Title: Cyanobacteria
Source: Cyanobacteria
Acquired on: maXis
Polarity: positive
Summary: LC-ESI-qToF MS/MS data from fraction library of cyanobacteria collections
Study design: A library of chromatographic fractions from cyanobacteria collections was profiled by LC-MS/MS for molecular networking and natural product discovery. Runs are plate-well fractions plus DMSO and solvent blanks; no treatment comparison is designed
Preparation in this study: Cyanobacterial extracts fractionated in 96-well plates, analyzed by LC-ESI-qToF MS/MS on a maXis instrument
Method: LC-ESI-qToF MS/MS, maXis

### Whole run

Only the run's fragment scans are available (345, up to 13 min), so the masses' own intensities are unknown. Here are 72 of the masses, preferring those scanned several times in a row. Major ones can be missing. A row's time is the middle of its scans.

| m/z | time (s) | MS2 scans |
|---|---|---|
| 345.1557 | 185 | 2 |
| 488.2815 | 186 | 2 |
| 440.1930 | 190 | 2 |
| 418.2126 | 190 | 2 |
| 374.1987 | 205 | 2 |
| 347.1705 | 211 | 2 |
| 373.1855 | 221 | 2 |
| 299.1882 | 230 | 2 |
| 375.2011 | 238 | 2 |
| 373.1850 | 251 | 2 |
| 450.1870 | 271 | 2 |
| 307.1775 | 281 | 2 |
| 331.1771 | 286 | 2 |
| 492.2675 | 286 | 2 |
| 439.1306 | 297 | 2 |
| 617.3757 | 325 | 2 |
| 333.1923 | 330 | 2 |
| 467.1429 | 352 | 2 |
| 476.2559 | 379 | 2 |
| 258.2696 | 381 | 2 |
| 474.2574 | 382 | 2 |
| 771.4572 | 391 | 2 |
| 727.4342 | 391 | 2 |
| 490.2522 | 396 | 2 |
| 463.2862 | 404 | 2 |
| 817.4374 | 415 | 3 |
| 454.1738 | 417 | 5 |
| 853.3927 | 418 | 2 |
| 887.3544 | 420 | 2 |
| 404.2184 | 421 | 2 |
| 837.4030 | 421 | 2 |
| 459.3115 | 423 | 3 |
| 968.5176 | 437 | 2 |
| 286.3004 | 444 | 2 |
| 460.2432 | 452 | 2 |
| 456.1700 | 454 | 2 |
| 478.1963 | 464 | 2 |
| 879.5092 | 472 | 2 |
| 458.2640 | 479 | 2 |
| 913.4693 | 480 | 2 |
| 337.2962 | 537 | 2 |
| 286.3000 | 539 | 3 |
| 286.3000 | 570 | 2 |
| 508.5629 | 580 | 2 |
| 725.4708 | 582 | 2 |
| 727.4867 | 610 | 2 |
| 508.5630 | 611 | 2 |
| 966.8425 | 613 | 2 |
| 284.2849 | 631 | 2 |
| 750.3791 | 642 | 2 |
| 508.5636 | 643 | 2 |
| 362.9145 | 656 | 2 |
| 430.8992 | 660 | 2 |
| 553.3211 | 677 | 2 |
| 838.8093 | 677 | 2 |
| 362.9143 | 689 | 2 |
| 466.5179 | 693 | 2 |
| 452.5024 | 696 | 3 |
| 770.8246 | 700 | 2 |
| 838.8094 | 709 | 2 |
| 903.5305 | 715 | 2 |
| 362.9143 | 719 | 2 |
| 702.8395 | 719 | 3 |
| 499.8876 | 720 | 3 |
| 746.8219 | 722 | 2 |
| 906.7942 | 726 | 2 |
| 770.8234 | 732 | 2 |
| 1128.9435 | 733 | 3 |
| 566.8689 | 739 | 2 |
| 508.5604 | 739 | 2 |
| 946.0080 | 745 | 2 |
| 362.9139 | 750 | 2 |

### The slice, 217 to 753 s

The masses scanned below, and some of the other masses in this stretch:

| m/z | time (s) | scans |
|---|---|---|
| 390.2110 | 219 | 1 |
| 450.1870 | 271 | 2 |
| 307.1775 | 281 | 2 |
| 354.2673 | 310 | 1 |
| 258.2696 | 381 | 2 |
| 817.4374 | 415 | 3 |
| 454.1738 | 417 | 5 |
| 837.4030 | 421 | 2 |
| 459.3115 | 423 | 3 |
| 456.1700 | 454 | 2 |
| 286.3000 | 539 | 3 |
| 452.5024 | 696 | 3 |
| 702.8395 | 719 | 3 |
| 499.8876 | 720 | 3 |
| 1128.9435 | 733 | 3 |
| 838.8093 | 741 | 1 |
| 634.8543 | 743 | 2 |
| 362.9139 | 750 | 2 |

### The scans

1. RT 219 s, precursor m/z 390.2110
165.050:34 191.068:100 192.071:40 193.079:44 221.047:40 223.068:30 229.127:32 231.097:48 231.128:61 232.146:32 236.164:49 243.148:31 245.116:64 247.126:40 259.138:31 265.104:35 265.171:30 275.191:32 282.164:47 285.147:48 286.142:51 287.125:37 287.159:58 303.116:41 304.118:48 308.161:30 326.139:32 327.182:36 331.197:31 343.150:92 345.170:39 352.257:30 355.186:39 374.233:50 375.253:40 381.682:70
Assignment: Tentative composition C22H32NO3S+. Another ion of the same compound would help confirm this.

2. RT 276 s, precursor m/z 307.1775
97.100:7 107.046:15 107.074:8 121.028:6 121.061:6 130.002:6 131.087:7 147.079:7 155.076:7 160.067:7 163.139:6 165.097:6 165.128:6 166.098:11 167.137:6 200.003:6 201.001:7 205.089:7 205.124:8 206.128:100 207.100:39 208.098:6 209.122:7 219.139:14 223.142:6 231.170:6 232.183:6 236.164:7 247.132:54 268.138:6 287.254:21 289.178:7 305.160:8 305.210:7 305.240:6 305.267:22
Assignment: Tentative composition C15H23N4O3+. The call may need more than this one scan. Confidence 0.71.
Peak assignments: m/z 97.100 C7H13+; m/z 107.046 C2H7N2O3+; m/z 121.028 C7H5O2+; m/z 121.061 C3H9N2O3+; m/z 131.087 C10H11+; m/z 165.097 C4H13N4O3+; m/z 165.128 C11H17O+; m/z 166.098 C8H12N3O+; m/z 205.124 C13H17O2+; m/z 206.128 C11H16N3O+; m/z 208.098 C11H14NO3+; m/z 223.142 C12H19N2O2+; m/z 232.183 C14H22N3+; m/z 236.164 C14H22NO2+

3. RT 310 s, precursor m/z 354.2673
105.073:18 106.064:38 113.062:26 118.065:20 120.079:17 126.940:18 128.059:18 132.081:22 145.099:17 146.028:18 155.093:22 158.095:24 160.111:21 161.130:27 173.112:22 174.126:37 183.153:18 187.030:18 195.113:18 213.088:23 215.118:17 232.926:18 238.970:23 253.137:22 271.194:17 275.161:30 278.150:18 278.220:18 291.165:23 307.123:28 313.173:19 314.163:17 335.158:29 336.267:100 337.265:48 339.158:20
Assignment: Tentative composition C20H36NO4+. This scan alone may not settle the call.

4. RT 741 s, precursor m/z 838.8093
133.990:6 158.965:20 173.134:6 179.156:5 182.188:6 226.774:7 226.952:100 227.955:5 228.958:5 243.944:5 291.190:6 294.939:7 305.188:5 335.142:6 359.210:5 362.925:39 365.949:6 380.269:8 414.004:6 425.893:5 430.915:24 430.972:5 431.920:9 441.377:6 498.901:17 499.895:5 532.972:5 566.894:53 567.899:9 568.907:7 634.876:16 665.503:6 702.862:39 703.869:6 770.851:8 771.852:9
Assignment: Likely salt cluster ion: C9H11N2O25Na11K+. Confidence 0.62.

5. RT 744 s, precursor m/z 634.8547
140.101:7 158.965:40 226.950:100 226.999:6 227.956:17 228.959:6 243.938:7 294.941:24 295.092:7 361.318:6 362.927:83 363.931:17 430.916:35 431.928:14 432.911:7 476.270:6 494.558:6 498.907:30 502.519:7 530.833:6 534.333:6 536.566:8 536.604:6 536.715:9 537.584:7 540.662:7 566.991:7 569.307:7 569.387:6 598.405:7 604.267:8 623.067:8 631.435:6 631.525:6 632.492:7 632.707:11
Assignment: Likely inorganic or metal-containing ion. Confidence 0.80.

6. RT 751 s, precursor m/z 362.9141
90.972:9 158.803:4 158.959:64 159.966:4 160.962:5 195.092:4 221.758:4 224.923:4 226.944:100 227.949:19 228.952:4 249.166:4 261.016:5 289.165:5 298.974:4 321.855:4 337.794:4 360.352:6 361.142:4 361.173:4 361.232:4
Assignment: Likely inorganic or metal-containing ion. This scan alone may not settle the call. Confidence 0.78.

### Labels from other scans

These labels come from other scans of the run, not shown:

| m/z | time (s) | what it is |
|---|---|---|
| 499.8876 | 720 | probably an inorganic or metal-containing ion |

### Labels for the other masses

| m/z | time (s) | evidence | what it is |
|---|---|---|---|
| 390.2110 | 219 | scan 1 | tentatively C22H32NO3S+ |
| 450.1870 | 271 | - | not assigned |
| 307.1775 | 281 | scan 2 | tentatively C15H23N4O3+ |
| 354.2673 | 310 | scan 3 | tentatively C20H36NO4+ |
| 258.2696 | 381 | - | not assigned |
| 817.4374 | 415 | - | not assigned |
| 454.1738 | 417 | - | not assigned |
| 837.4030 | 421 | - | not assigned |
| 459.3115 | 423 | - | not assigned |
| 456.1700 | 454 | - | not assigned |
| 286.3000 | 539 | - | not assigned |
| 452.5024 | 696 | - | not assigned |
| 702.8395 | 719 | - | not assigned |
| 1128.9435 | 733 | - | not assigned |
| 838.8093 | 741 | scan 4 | probably a salt cluster ion |
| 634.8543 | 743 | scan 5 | probably an inorganic or metal-containing ion |
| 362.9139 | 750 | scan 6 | probably an inorganic or metal-containing ion |